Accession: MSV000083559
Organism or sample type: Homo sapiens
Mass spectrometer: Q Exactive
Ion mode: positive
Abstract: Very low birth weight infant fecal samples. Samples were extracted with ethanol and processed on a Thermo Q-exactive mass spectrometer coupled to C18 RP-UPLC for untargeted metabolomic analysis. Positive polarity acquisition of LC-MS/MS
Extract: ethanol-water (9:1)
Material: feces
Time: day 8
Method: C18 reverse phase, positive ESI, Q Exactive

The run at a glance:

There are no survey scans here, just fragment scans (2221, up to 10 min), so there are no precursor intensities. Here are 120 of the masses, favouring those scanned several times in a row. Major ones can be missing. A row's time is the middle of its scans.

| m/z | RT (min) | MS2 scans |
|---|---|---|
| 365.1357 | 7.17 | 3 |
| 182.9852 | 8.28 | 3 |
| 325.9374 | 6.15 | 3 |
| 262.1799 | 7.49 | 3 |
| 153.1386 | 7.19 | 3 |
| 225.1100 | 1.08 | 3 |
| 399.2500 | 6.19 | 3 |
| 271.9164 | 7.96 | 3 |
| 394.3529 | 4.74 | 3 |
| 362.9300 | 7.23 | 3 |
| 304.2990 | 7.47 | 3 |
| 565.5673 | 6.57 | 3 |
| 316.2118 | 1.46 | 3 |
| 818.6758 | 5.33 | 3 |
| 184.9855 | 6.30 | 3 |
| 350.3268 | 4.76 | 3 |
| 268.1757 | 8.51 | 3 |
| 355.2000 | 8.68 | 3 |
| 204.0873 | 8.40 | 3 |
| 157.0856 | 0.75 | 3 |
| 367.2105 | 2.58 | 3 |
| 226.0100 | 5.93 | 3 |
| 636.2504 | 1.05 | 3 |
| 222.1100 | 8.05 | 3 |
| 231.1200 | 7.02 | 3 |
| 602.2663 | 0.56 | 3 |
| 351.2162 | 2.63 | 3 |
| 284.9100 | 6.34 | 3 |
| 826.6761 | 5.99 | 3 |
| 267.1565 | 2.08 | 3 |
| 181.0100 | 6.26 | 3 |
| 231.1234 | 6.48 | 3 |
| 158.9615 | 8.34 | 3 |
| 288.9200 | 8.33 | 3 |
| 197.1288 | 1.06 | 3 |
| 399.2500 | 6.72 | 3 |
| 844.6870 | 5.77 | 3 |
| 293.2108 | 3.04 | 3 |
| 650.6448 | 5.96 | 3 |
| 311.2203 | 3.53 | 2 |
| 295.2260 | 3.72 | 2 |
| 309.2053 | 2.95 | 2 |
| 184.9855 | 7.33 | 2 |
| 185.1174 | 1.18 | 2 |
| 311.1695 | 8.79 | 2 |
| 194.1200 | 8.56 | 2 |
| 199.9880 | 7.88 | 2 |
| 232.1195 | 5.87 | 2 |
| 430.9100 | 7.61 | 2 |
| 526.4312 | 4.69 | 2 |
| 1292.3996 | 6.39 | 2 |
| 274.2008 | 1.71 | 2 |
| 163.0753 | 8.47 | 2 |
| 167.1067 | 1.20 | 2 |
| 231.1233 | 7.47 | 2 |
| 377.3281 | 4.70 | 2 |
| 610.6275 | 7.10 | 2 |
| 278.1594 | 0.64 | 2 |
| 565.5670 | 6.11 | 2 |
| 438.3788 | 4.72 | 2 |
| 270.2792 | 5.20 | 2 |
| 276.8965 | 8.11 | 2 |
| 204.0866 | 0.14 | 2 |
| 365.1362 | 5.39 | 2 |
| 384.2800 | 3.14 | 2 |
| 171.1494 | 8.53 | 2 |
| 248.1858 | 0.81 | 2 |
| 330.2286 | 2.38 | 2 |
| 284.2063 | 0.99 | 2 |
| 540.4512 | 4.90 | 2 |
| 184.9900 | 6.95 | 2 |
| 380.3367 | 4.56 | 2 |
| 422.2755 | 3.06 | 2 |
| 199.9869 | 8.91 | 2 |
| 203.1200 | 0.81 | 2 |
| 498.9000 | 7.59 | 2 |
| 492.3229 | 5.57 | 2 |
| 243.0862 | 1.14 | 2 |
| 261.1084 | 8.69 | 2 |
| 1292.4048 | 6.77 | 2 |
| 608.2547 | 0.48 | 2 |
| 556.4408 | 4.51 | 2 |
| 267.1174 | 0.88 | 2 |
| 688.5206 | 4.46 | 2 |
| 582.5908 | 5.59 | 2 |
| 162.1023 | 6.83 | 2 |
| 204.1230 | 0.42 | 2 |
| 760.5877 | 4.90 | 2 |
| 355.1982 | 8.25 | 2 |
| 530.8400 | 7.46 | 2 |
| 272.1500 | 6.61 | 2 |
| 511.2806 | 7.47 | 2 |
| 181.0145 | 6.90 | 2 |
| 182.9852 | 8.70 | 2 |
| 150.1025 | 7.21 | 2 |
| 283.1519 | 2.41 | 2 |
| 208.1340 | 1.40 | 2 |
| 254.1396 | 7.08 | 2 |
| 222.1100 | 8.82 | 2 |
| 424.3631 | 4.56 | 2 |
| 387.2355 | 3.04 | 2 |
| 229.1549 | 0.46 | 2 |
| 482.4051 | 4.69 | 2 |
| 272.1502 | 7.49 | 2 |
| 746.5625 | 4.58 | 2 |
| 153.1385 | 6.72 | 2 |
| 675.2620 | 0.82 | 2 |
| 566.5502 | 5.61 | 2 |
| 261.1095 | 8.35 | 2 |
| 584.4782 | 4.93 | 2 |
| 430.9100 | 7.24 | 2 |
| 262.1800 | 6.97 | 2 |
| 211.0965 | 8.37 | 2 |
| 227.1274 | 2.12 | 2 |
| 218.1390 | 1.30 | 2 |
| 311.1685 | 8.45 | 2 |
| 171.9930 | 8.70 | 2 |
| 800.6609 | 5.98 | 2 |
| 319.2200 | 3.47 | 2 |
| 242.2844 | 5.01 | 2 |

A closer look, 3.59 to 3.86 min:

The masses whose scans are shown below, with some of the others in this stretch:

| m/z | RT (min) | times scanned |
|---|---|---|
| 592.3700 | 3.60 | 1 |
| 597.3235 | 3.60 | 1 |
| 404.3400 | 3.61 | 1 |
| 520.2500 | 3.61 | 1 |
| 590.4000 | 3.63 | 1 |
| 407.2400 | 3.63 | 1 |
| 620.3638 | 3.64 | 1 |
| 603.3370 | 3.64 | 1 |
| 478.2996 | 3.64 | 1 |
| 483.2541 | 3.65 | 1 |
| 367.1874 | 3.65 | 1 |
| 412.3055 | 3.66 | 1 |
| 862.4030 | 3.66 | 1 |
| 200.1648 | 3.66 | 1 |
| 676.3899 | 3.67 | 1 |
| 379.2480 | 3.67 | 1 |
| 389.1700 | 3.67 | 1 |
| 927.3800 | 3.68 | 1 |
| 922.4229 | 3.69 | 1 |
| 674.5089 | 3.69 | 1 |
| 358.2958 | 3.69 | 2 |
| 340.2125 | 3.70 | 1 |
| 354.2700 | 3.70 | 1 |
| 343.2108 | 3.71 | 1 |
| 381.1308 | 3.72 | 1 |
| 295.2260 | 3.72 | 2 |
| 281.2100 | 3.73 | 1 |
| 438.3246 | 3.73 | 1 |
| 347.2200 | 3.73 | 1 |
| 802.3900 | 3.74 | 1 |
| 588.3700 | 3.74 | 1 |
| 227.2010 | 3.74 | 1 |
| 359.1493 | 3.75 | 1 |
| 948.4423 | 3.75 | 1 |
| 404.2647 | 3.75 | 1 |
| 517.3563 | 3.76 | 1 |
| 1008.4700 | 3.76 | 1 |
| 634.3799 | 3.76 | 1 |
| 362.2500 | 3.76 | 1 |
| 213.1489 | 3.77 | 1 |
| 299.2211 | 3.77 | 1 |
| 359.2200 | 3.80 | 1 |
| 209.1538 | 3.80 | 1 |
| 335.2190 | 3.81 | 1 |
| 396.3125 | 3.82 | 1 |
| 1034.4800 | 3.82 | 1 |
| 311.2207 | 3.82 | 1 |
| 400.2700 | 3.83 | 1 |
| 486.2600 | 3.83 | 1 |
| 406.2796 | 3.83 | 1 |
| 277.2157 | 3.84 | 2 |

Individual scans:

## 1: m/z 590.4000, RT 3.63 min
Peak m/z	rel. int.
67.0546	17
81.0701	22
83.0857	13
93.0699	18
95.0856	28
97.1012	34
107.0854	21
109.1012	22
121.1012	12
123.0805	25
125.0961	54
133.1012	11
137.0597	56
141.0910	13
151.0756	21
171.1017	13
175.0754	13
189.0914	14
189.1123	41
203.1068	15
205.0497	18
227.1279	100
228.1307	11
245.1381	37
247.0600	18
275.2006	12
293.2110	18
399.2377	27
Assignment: Small ions: 133.1012 C10H13+, 121.1012 C9H13+, 109.1012 C8H13+, 107.0854 C8H11+, 97.1012 C7H13+, 95.0856 C7H11+, 93.0699 C7H9+, 83.0857 C6H11+, 81.0701 C6H9+, 67.0546 C5H7+.

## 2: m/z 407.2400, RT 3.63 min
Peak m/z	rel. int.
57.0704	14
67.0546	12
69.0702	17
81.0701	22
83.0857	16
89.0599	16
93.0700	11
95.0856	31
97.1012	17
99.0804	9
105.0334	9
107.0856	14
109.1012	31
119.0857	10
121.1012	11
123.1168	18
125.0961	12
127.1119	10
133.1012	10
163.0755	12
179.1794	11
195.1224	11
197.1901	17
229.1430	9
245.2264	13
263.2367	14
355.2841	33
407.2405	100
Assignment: Ion formula probably C21H36NaO6+. Confidence 0.64.
Fragment ions: m/z 407.2405 C21H36NaO6+ (precursor); m/z 263.2367 C18H31O+ loss of C3H5NaO5; m/z 245.2264 C18H29+ loss of C3H7NaO6; m/z 229.1430 C12H21O4+ loss of C9H15NaO2; m/z 197.1901 C13H25O+; m/z 195.1224 C8H19O5+; m/z 179.1794 C13H23+; m/z 163.0755 C10H11O2+; m/z 133.1012 C10H13+; m/z 127.1119 C8H15O+; m/z 125.0961 C8H13O+; m/z 123.1168 C9H15+; m/z 121.1012 C9H13+; m/z 119.0857 C9H11+; m/z 109.1012 C8H13+; m/z 107.0856 C8H11+; m/z 105.0334 C7H5O+; m/z 99.0804 C6H11O+; m/z 97.1012 C7H13+; m/z 95.0856 C7H11+; m/z 93.0700 C7H9+; m/z 83.0857 C6H11+; m/z 81.0701 C6H9+; m/z 69.0702 C5H9+; m/z 67.0546 C5H7+; m/z 57.0704 C4H9+

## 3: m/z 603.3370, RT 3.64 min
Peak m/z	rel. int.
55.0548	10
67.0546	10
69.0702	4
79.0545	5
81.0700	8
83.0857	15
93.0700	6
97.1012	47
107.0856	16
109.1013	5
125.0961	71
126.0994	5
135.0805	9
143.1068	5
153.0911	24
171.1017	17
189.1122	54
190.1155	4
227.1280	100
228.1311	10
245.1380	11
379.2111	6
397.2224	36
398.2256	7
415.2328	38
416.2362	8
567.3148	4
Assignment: Ion formula probably C30H51O12+.
Fragment ions: m/z 567.3148 C30H47O10+ loss of 2 H2O; m/z 415.2328 C21H35O8+ loss of C9H16O4; m/z 397.2224 C21H33O7+; m/z 379.2111 C21H31O6+; m/z 245.1380 C12H21O5+; m/z 227.1280 C12H19O4+; m/z 189.1122 C9H17O4+; m/z 171.1017 C9H15O3+; m/z 153.0911 C9H13O2+; m/z 143.1068 C8H15O2+; m/z 135.0805 C9H11O+; m/z 125.0961 C8H13O+; m/z 109.1013 C8H13+; m/z 107.0856 C8H11+; m/z 97.1012 C7H13+; m/z 93.0700 C7H9+; m/z 83.0857 C6H11+; m/z 81.0700 C6H9+; m/z 79.0545 C6H7+; m/z 69.0702 C5H9+; m/z 67.0546 C5H7+; m/z 55.0548 C4H7+

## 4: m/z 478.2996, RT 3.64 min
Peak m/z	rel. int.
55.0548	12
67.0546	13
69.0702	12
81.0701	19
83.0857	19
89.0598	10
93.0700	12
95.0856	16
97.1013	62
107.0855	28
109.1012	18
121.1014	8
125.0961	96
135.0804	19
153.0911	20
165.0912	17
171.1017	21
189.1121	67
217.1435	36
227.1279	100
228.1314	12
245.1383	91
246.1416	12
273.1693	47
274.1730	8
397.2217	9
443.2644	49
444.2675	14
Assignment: Likely formula C23H40O9 ([M+NH4]+, ion C23H44NO9+). Confidence 0.97. Class: Glycerolipids.
Fragment ions: m/z 443.2644 C23H39O8+ loss of H2O + NH3; m/z 397.2217 C21H33O7+; m/z 273.1693 C14H25O5+; m/z 245.1383 C12H21O5+; m/z 227.1279 C12H19O4+; m/z 217.1435 C11H21O4+; m/z 189.1121 C9H17O4+; m/z 171.1017 C9H15O3+; m/z 165.0912 C10H13O2+; m/z 153.0911 C9H13O2+; m/z 135.0804 C9H11O+; m/z 125.0961 C8H13O+; m/z 121.1014 C9H13+; m/z 109.1012 C8H13+; m/z 107.0855 C8H11+; m/z 97.1013 C7H13+; m/z 95.0856 C7H11+; m/z 93.0700 C7H9+; m/z 89.0598 C4H9O2+; m/z 83.0857 C6H11+; m/z 81.0701 C6H9+; m/z 69.0702 C5H9+; m/z 67.0546 C5H7+; m/z 55.0548 C4H7+
Possible structures for C23H40O9 [M+NH4]+ (probability): 0.08 CCOC(=O)CCCCCCCC(=O)OCC(O)COC(=O)CCCCCCCC(=O)O (in silico); 0.06 CCOC(=O)CCCCCCCC(=O)OCC(CO)OC(=O)CCCCCCCC(=O)O (in silico); 0.03 CCOC(=O)CCCCCCCC(=O)OC(CO)COC(=O)CCCCCCCC(=O)O (in silico); 0.83 not listed

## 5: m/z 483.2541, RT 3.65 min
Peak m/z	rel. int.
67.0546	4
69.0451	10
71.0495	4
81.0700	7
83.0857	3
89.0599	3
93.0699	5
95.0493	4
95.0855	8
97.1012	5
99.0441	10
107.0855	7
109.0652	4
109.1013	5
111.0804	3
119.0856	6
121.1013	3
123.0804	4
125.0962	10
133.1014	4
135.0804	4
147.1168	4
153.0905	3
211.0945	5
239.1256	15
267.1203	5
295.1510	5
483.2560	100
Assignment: Appears at about the same time as scan 4, and the two masses fit one molecule, C23H40O9, as [M+NH4]+ there and [M+Na]+ here. So this ion is probably C23H40NaO9+.
Fragment ions: m/z 483.2560 C23H40NaO9+ (precursor); m/z 295.1510 C14H24NaO5+ loss of C9H16O4; m/z 267.1203 C12H20NaO5+; m/z 239.1256 C11H20NaO4+; m/z 211.0945 C9H16NaO4+; m/z 153.0905 C9H13O2+; m/z 147.1168 C11H15+; m/z 135.0804 C9H11O+; m/z 133.1014 C10H13+; m/z 125.0962 C8H13O+; m/z 123.0804 C8H11O+; m/z 121.1013 C9H13+; m/z 119.0856 C9H11+; m/z 111.0804 C7H11O+; m/z 109.1013 C8H13+; m/z 109.0652 C7H9O+; m/z 107.0855 C8H11+; m/z 99.0441 C5H7O2+; m/z 97.1012 C7H13+; m/z 95.0855 C7H11+; m/z 95.0493 C6H7O+; m/z 93.0699 C7H9+; m/z 89.0599 C4H9O2+; m/z 83.0857 C6H11+; m/z 81.0700 C6H9+; m/z 71.0495 C4H7O+; m/z 67.0546 C5H7+

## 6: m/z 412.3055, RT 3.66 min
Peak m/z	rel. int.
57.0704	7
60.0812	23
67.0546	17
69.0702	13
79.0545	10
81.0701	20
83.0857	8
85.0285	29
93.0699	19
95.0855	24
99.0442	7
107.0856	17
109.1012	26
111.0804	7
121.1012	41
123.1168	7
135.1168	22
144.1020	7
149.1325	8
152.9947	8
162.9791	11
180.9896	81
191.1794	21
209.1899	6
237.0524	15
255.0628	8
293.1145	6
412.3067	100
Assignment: Ion formula C23H42NO5+; adduct and structure open. Confidence 0.95.
Fragment ions: m/z 412.3067 C23H42NO5+ (precursor); m/z 209.1899 C14H25O+; m/z 191.1794 C14H23+; m/z 149.1325 C11H17+; m/z 144.1020 C7H14NO2+; m/z 135.1168 C10H15+; m/z 123.1168 C9H15+; m/z 121.1012 C9H13+; m/z 111.0804 C7H11O+; m/z 109.1012 C8H13+; m/z 107.0856 C8H11+; m/z 99.0442 C5H7O2+; m/z 95.0855 C7H11+; m/z 93.0699 C7H9+; m/z 85.0285 C4H5O2+; m/z 83.0857 C6H11+; m/z 81.0701 C6H9+; m/z 79.0545 C6H7+; m/z 69.0702 C5H9+; m/z 67.0546 C5H7+; m/z 60.0812 C3H10N+; m/z 57.0704 C4H9+

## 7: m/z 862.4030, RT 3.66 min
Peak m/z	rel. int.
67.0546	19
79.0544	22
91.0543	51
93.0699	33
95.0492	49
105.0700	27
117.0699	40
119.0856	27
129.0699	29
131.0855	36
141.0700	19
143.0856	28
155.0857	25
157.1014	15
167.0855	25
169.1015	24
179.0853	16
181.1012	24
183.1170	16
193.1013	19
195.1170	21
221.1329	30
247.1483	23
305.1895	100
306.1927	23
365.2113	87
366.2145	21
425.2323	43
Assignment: Small ions: 169.1015 C13H13+, 157.1014 C12H13+, 155.0857 C12H11+, 143.0856 C11H11+, 141.0700 C11H9+, 131.0855 C10H11+, 129.0699 C10H9+, 119.0856 C9H11+, 117.0699 C9H9+, 105.0700 C8H9+, 93.0699 C7H9+, 91.0543 C7H7+, 79.0544 C6H7+, 67.0546 C5H7+. Possible markers: 91.0543 (benzyl or tropylium).

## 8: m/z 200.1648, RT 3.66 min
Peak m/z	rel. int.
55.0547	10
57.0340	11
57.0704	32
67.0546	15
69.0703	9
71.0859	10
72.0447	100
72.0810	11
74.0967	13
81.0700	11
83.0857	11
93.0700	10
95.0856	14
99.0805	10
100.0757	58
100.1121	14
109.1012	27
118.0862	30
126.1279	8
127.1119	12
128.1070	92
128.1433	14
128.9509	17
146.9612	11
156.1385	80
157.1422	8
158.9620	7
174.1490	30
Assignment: Likely formula C11H21NO2 ([M+H]+, ion C11H22NO2+). Confidence 0.85.
Fragment ions: m/z 174.1490 C9H20NO2+ loss of C2H2; m/z 156.1385 C9H18NO+ loss of C2H4O; m/z 128.1433 C8H18N+ loss of C3H4O2; m/z 128.1070 C7H14NO+ loss of C4H8O; m/z 127.1119 C8H15O+ loss of C3H7NO; m/z 126.1279 C8H16N+ loss of C3H6O2; m/z 118.0862 C5H12NO2+ loss of C6H10; m/z 109.1012 C8H13+ loss of C3H9NO2; m/z 100.1121 C6H14N+ loss of C5H8O2; m/z 100.0757 C5H10NO+ loss of C6H12O; m/z 99.0805 C6H11O+ loss of C5H11NO; m/z 95.0856 C7H11+ loss of C4H11NO2; m/z 93.0700 C7H9+; m/z 83.0857 C6H11+ loss of C5H11NO2; m/z 81.0700 C6H9+ loss of C5H13NO2; m/z 74.0967 C4H12N+ loss of C7H10O2; m/z 72.0810 C4H10N+ loss of C7H12O2; m/z 72.0447 C3H6NO+ loss of C8H16O; m/z 71.0859 C5H11+ loss of C6H11NO2; m/z 69.0703 C5H9+ loss of C6H13NO2; m/z 67.0546 C5H7+ loss of C6H15NO2; m/z 57.0704 C4H9+ loss of C7H13NO2; m/z 57.0340 C3H5O+ loss of C8H17NO; m/z 55.0547 C4H7+ loss of C7H15NO2

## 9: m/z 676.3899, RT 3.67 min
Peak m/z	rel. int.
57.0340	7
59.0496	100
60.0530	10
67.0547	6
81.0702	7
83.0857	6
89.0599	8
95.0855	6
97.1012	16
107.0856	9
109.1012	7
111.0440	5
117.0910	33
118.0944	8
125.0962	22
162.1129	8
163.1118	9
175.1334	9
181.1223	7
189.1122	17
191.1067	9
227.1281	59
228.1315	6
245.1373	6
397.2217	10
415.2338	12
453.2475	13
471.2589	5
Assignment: Small ions: 162.1129 C7H16NO3+, 109.1012 C8H13+, 107.0856 C8H11+, 97.1012 C7H13+, 95.0855 C7H11+, 89.0599 C4H9O2+, 83.0857 C6H11+, 81.0702 C6H9+, 67.0547 C5H7+, 59.0496 C3H7O+, 57.0340 C3H5O+. Tentative formulas, best first: C33H58NO13+, score 0.14.

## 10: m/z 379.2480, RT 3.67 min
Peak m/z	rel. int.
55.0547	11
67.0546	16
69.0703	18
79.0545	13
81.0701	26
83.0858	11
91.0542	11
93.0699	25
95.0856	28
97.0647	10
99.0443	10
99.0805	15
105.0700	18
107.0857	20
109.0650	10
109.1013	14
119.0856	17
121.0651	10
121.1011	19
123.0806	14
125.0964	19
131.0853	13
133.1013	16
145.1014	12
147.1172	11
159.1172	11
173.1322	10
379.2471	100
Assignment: Likely formula C22H34O5 ([M+H]+, ion C22H35O5+). This scan alone may not settle the call. Confidence 0.78.
Fragment ions: m/z 379.2471 C22H35O5+ (precursor); m/z 173.1322 C13H17+; m/z 159.1172 C12H15+; m/z 147.1172 C11H15+; m/z 145.1014 C11H13+; m/z 133.1013 C10H13+; m/z 131.0853 C10H11+; m/z 125.0964 C8H13O+; m/z 123.0806 C8H11O+; m/z 121.1011 C9H13+; m/z 121.0651 C8H9O+; m/z 119.0856 C9H11+; m/z 109.1013 C8H13+; m/z 109.0650 C7H9O+; m/z 107.0857 C8H11+; m/z 105.0700 C8H9+; m/z 99.0805 C6H11O+; m/z 99.0443 C5H7O2+; m/z 97.0647 C6H9O+; m/z 95.0856 C7H11+; m/z 93.0699 C7H9+; m/z 91.0542 C7H7+; m/z 83.0858 C6H11+; m/z 81.0701 C6H9+; m/z 79.0545 C6H7+; m/z 69.0703 C5H9+; m/z 67.0546 C5H7+; m/z 55.0547 C4H7+

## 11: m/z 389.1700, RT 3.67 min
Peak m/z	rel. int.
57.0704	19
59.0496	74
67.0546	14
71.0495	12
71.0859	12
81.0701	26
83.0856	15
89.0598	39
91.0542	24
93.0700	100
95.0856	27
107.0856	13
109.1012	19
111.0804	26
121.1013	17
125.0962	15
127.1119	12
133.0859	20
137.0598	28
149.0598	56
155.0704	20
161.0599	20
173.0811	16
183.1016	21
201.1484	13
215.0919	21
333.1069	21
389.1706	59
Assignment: Likely formula C16H31O7P ([M+Na]+, ion C16H31NaO7P+). This scan alone may not settle the call. Confidence 0.84.
Fragment ions: m/z 389.1706 C16H31NaO7P+ (precursor); m/z 333.1069 C12H23NaO7P+ loss of C4H8; m/z 201.1484 C11H21O3+ loss of C5H10NaO4P; m/z 183.1016 C10H15O3+; m/z 173.0811 C8H13O4+; m/z 161.0599 C10H9O2+; m/z 155.0704 C8H11O3+; m/z 149.0598 C9H9O2+; m/z 137.0598 C8H9O2+; m/z 133.0859 C6H13O3+; m/z 127.1119 C8H15O+; m/z 125.0962 C8H13O+; m/z 121.1013 C9H13+; m/z 111.0804 C7H11O+; m/z 109.1012 C8H13+; m/z 107.0856 C8H11+; m/z 95.0856 C7H11+; m/z 93.0700 C7H9+; m/z 91.0542 C7H7+; m/z 89.0598 C4H9O2+; m/z 83.0856 C6H11+; m/z 81.0701 C6H9+; m/z 71.0859 C5H11+; m/z 71.0495 C4H7O+; m/z 67.0546 C5H7+; m/z 59.0496 C3H7O+; m/z 57.0704 C4H9+

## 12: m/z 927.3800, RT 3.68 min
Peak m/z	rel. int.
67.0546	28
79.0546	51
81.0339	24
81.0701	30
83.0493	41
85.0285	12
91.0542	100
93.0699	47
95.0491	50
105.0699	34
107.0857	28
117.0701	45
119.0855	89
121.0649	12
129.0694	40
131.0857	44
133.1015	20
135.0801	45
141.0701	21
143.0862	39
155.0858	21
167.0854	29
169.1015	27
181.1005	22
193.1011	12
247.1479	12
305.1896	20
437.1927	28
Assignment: Small ions: 169.1015 C13H13+, 155.0858 C12H11+, 143.0862 C11H11+, 141.0701 C11H9+, 133.1015 C10H13+, 131.0857 C10H11+, 129.0694 C10H9+, 119.0855 C9H11+, 117.0701 C9H9+, 107.0857 C8H11+, 105.0699 C8H9+, 93.0699 C7H9+, 91.0542 C7H7+, 85.0285 C4H5O2+, 81.0701 C6H9+, 79.0546 C6H7+, 67.0546 C5H7+. Possible markers: 91.0542 (benzyl or tropylium).

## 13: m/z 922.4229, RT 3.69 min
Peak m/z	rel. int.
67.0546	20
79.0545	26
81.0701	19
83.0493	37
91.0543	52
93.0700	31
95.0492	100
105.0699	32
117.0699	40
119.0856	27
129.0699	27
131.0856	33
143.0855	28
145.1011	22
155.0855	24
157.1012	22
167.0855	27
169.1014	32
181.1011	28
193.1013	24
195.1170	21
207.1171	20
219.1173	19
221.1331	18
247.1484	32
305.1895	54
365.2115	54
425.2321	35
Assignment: Small ions: 169.1014 C13H13+, 157.1012 C12H13+, 155.0855 C12H11+, 145.1011 C11H13+, 143.0855 C11H11+, 131.0856 C10H11+, 129.0699 C10H9+, 119.0856 C9H11+, 117.0699 C9H9+, 105.0699 C8H9+, 93.0700 C7H9+, 91.0543 C7H7+, 81.0701 C6H9+, 79.0545 C6H7+, 67.0546 C5H7+. Possible markers: 91.0543 (benzyl or tropylium).

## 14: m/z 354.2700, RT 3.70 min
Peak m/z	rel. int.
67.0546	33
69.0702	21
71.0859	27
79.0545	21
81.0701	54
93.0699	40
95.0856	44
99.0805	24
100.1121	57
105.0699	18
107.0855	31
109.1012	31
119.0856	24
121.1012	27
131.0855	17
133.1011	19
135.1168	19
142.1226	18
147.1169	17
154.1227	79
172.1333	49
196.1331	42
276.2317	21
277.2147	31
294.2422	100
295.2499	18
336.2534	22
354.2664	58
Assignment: Small ions: 147.1169 C11H15+, 135.1168 C10H15+, 133.1011 C10H13+, 131.0855 C10H11+, 121.1012 C9H13+, 119.0856 C9H11+, 109.1012 C8H13+, 107.0855 C8H11+, 105.0699 C8H9+, 100.1121 C6H14N+, 95.0856 C7H11+, 93.0699 C7H9+, 81.0701 C6H9+, 79.0545 C6H7+, 71.0859 C5H11+, 69.0702 C5H9+, 67.0546 C5H7+.

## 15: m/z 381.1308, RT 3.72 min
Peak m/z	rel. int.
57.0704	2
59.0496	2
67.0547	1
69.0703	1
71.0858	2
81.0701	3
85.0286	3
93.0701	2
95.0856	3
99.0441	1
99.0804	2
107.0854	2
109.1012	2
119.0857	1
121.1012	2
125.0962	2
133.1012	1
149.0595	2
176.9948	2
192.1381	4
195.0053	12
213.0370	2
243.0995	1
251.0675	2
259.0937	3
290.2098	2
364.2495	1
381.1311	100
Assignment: Ion formula probably C20H22NaO6+. Confidence 0.67.
Fragment ions: m/z 381.1311 C20H22NaO6+ (precursor); m/z 259.0937 C13H16NaO4+ loss of C7H6O2; m/z 251.0675 C14H12NaO3+ loss of C6H10O3; m/z 243.0995 C13H16NaO3+ loss of C7H6O3; m/z 213.0370 C7H10NaO6+ loss of C13H12; m/z 149.0595 C9H9O2+; m/z 133.1012 C10H13+; m/z 125.0962 C8H13O+; m/z 121.1012 C9H13+; m/z 119.0857 C9H11+; m/z 109.1012 C8H13+; m/z 107.0854 C8H11+; m/z 99.0804 C6H11O+; m/z 99.0441 C5H7O2+; m/z 95.0856 C7H11+; m/z 93.0701 C7H9+; m/z 85.0286 C4H5O2+; m/z 81.0701 C6H9+; m/z 71.0858 C5H11+; m/z 69.0703 C5H9+; m/z 67.0547 C5H7+; m/z 59.0496 C3H7O+; m/z 57.0704 C4H9+

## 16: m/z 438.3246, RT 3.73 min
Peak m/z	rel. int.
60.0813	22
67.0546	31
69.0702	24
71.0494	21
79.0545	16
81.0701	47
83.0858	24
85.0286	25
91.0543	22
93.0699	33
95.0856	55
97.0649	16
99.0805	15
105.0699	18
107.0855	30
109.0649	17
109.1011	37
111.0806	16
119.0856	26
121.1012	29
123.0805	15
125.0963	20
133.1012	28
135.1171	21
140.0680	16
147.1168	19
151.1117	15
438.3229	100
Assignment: A weak lead: CAR 18:3;O, C25H43NO5, [M+H]+. Confidence 0.59.
Fragment ions: m/z 438.3229 C25H44NO5+ (precursor); m/z 151.1117 C10H15O+; m/z 147.1168 C11H15+; m/z 135.1171 C10H15+; m/z 133.1012 C10H13+; m/z 125.0963 C8H13O+; m/z 123.0805 C8H11O+; m/z 121.1012 C9H13+; m/z 119.0856 C9H11+; m/z 111.0806 C7H11O+; m/z 109.1011 C8H13+; m/z 109.0649 C7H9O+; m/z 107.0855 C8H11+; m/z 105.0699 C8H9+; m/z 99.0805 C6H11O+; m/z 97.0649 C6H9O+; m/z 95.0856 C7H11+; m/z 93.0699 C7H9+; m/z 91.0543 C7H7+; m/z 85.0286 C4H5O2+; m/z 83.0858 C6H11+; m/z 81.0701 C6H9+; m/z 79.0545 C6H7+; m/z 71.0494 C4H7O+; m/z 69.0702 C5H9+; m/z 67.0546 C5H7+; m/z 60.0813 C3H10N+

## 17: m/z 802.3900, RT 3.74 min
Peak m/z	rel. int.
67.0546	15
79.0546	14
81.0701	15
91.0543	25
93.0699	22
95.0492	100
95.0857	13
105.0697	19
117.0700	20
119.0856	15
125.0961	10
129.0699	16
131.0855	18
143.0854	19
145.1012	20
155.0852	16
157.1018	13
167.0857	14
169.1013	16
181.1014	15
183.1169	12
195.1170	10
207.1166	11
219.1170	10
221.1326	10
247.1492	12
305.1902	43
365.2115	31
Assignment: Ion formula probably C38H60NO17+. Confidence 0.59.
Fragment ions: m/z 365.2115 C24H29O3+; m/z 305.1902 C22H25O+; m/z 247.1492 C19H19+; m/z 221.1326 C17H17+; m/z 219.1170 C17H15+; m/z 207.1166 C16H15+; m/z 195.1170 C15H15+; m/z 183.1169 C14H15+; m/z 181.1014 C14H13+; m/z 169.1013 C13H13+; m/z 167.0857 C13H11+; m/z 157.1018 C12H13+; m/z 155.0852 C12H11+; m/z 145.1012 C11H13+; m/z 143.0854 C11H11+; m/z 131.0855 C10H11+; m/z 129.0699 C10H9+; m/z 125.0961 C8H13O+; m/z 119.0856 C9H11+; m/z 117.0700 C9H9+; m/z 105.0697 C8H9+; m/z 95.0857 C7H11+; m/z 95.0492 C6H7O+; m/z 93.0699 C7H9+; m/z 91.0543 C7H7+; m/z 81.0701 C6H9+; m/z 79.0546 C6H7+; m/z 67.0546 C5H7+

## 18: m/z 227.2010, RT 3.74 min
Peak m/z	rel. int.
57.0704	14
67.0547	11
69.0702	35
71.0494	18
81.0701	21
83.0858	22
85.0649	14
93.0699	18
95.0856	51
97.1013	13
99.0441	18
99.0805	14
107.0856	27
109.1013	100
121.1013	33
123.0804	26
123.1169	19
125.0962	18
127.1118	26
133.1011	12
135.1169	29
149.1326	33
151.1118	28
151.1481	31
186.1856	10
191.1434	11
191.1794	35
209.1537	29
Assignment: Likely formula C14H26O2 ([M+H]+, ion C14H27O2+). Confidence 0.92.
Fragment ions: m/z 191.1794 C14H23+ loss of 2 H2O; m/z 151.1481 C11H19+ loss of C3H8O2; m/z 149.1326 C11H17+; m/z 127.1118 C8H15O+ loss of C6H12O; m/z 125.0962 C8H13O+ loss of C6H14O; m/z 123.1169 C9H15+ loss of C5H12O2; m/z 123.0804 C8H11O+; m/z 121.1013 C9H13+; m/z 109.1013 C8H13+ loss of C6H14O2; m/z 107.0856 C8H11+; m/z 99.0805 C6H11O+ loss of C8H16O; m/z 99.0441 C5H7O2+ loss of C9H20; m/z 97.1013 C7H13+ loss of C7H14O2; m/z 95.0856 C7H11+ loss of C7H16O2; m/z 93.0699 C7H9+; m/z 85.0649 C5H9O+ loss of C9H18O; m/z 83.0858 C6H11+ loss of C8H16O2; m/z 81.0701 C6H9+ loss of C8H18O2; m/z 71.0494 C4H7O+ loss of C10H20O; m/z 69.0702 C5H9+ loss of C9H18O2; m/z 67.0547 C5H7+ loss of C9H20O2; m/z 57.0704 C4H9+ loss of C10H18O2

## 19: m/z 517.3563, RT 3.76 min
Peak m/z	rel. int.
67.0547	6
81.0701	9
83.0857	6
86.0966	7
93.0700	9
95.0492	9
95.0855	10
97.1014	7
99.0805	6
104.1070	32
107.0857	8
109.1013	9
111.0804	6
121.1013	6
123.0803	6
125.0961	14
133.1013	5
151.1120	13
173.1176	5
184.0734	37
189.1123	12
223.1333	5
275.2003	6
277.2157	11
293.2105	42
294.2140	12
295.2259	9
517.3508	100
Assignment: Small ions: 133.1013 C10H13+, 121.1013 C9H13+, 109.1013 C8H13+, 107.0857 C8H11+, 104.1070 C5H14NO+, 97.1014 C7H13+, 95.0855 C7H11+, 93.0700 C7H9+, 86.0966 C5H12N+, 83.0857 C6H11+, 81.0701 C6H9+, 67.0547 C5H7+. Possible markers: 104.1070 (choline).

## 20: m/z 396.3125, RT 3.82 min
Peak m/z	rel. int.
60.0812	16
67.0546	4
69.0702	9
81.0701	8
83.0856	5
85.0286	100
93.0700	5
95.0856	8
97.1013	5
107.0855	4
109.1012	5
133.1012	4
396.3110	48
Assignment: Ion formula C23H42NO4+; adduct and structure open. Confidence 1.00.
Fragment ions: m/z 396.3110 C23H42NO4+ (precursor); m/z 133.1012 C10H13+; m/z 109.1012 C8H13+; m/z 107.0855 C8H11+; m/z 97.1013 C7H13+; m/z 95.0856 C7H11+; m/z 93.0700 C7H9+; m/z 85.0286 C4H5O2+; m/z 83.0856 C6H11+; m/z 81.0701 C6H9+; m/z 69.0702 C5H9+; m/z 67.0546 C5H7+; m/z 60.0812 C3H10N+

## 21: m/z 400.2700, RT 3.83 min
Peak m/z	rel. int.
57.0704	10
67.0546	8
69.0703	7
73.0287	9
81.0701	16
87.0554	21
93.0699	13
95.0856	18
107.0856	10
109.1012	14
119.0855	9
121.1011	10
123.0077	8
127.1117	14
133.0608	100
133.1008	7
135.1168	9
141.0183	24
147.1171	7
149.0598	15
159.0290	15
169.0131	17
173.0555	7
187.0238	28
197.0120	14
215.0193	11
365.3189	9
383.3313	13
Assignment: Ion formula probably C21H38NO6+. This scan alone may not settle the call. Confidence 0.72.
Fragment ions: m/z 187.0238 C7H7O6+; m/z 169.0131 C7H5O5+; m/z 159.0290 C6H7O5+; m/z 149.0598 C9H9O2+; m/z 147.1171 C11H15+; m/z 141.0183 C6H5O4+; m/z 135.1168 C10H15+; m/z 133.1008 C10H13+; m/z 127.1117 C8H15O+; m/z 121.1011 C9H13+; m/z 119.0855 C9H11+; m/z 109.1012 C8H13+; m/z 107.0856 C8H11+; m/z 95.0856 C7H11+; m/z 93.0699 C7H9+; m/z 81.0701 C6H9+; m/z 73.0287 C3H5O2+; m/z 69.0703 C5H9+; m/z 67.0546 C5H7+; m/z 57.0704 C4H9+

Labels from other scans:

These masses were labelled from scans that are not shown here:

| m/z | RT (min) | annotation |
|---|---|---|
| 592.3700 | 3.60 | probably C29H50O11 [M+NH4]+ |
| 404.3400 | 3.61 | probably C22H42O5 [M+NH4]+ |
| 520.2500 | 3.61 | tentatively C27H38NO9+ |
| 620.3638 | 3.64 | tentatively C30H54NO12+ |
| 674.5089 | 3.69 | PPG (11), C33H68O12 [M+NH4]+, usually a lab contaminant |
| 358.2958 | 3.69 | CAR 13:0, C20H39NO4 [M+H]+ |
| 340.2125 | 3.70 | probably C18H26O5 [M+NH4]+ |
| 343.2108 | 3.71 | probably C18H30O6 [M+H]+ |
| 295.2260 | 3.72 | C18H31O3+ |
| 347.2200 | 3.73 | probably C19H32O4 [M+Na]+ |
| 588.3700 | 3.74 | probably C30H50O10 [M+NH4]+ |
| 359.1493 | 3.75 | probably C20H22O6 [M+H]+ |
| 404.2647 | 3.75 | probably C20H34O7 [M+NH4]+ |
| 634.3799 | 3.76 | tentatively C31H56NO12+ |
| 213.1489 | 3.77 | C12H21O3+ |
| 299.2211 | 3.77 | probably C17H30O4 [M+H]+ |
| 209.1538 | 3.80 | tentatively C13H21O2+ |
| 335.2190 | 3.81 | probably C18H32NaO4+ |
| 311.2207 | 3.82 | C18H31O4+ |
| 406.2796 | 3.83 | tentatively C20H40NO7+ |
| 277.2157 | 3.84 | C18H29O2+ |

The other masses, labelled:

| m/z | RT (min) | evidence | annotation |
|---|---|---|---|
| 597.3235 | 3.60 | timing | probably [M+Na]+ of the molecule that gives 592.3700 (C29H50O11) |
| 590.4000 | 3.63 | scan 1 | unlabelled |
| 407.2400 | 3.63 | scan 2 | tentatively C21H36NaO6+ |
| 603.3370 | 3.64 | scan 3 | tentatively C30H51O12+ |
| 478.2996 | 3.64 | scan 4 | probably C23H40O9 [M+NH4]+ |
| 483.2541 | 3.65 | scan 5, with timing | probably [M+Na]+ of the molecule that gives 478.2996 (C23H40O9) |
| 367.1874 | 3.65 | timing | probably [M+H]+ of the molecule that gives 389.1700 (C16H31O7P) |
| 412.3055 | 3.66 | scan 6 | C23H42NO5+ |
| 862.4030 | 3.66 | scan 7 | unlabelled |
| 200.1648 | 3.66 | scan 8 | probably C11H21NO2 [M+H]+ |
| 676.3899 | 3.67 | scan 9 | unlabelled |
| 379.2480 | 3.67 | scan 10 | probably C22H34O5 [M+H]+ |
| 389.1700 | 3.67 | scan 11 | probably C16H31O7P [M+Na]+ |
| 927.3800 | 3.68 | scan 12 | unlabelled |
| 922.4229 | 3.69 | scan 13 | unlabelled |
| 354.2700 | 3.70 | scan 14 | unlabelled |
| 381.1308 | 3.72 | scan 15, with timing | probably [M+Na]+ of the molecule that gives 359.1493 (C20H22O6) |
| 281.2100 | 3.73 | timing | probably [M+H-H2O]+ of the molecule that gives 299.2211 (C17H30O4) |
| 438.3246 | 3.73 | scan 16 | tentatively CAR 18:3;O, C25H43NO5 [M+H]+ |
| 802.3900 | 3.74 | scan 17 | tentatively C38H60NO17+ |
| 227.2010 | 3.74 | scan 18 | probably C14H26O2 [M+H]+ |
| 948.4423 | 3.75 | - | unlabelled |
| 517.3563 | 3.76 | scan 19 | unlabelled |
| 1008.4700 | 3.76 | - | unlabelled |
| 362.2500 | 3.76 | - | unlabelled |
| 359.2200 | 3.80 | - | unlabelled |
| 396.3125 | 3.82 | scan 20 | C23H42NO4+ |
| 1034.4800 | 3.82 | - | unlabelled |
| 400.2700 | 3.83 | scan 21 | tentatively C21H38NO6+ |
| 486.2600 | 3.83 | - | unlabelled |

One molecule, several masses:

- At 3.60 min, 2 masses probably come from one molecule, C29H50O11: 592.3700 [M+NH4]+ and 597.3235 [M+Na]+.
- At 3.64 min, 2 masses probably come from one molecule, C23H40O9: 478.2996 [M+NH4]+ and 483.2541 [M+Na]+.
- At 3.67 min, 2 masses probably come from one molecule, C16H31O7P: 389.1700 [M+Na]+ and 367.1874 [M+H]+.
- At 3.75 min, 2 masses probably come from one molecule, C20H22O6: 359.1493 [M+H]+ and 381.1308 [M+Na]+.
- At 3.77 min, 2 masses probably come from one molecule, C17H30O4: 299.2211 [M+H]+ and 281.2100 [M+H-H2O]+.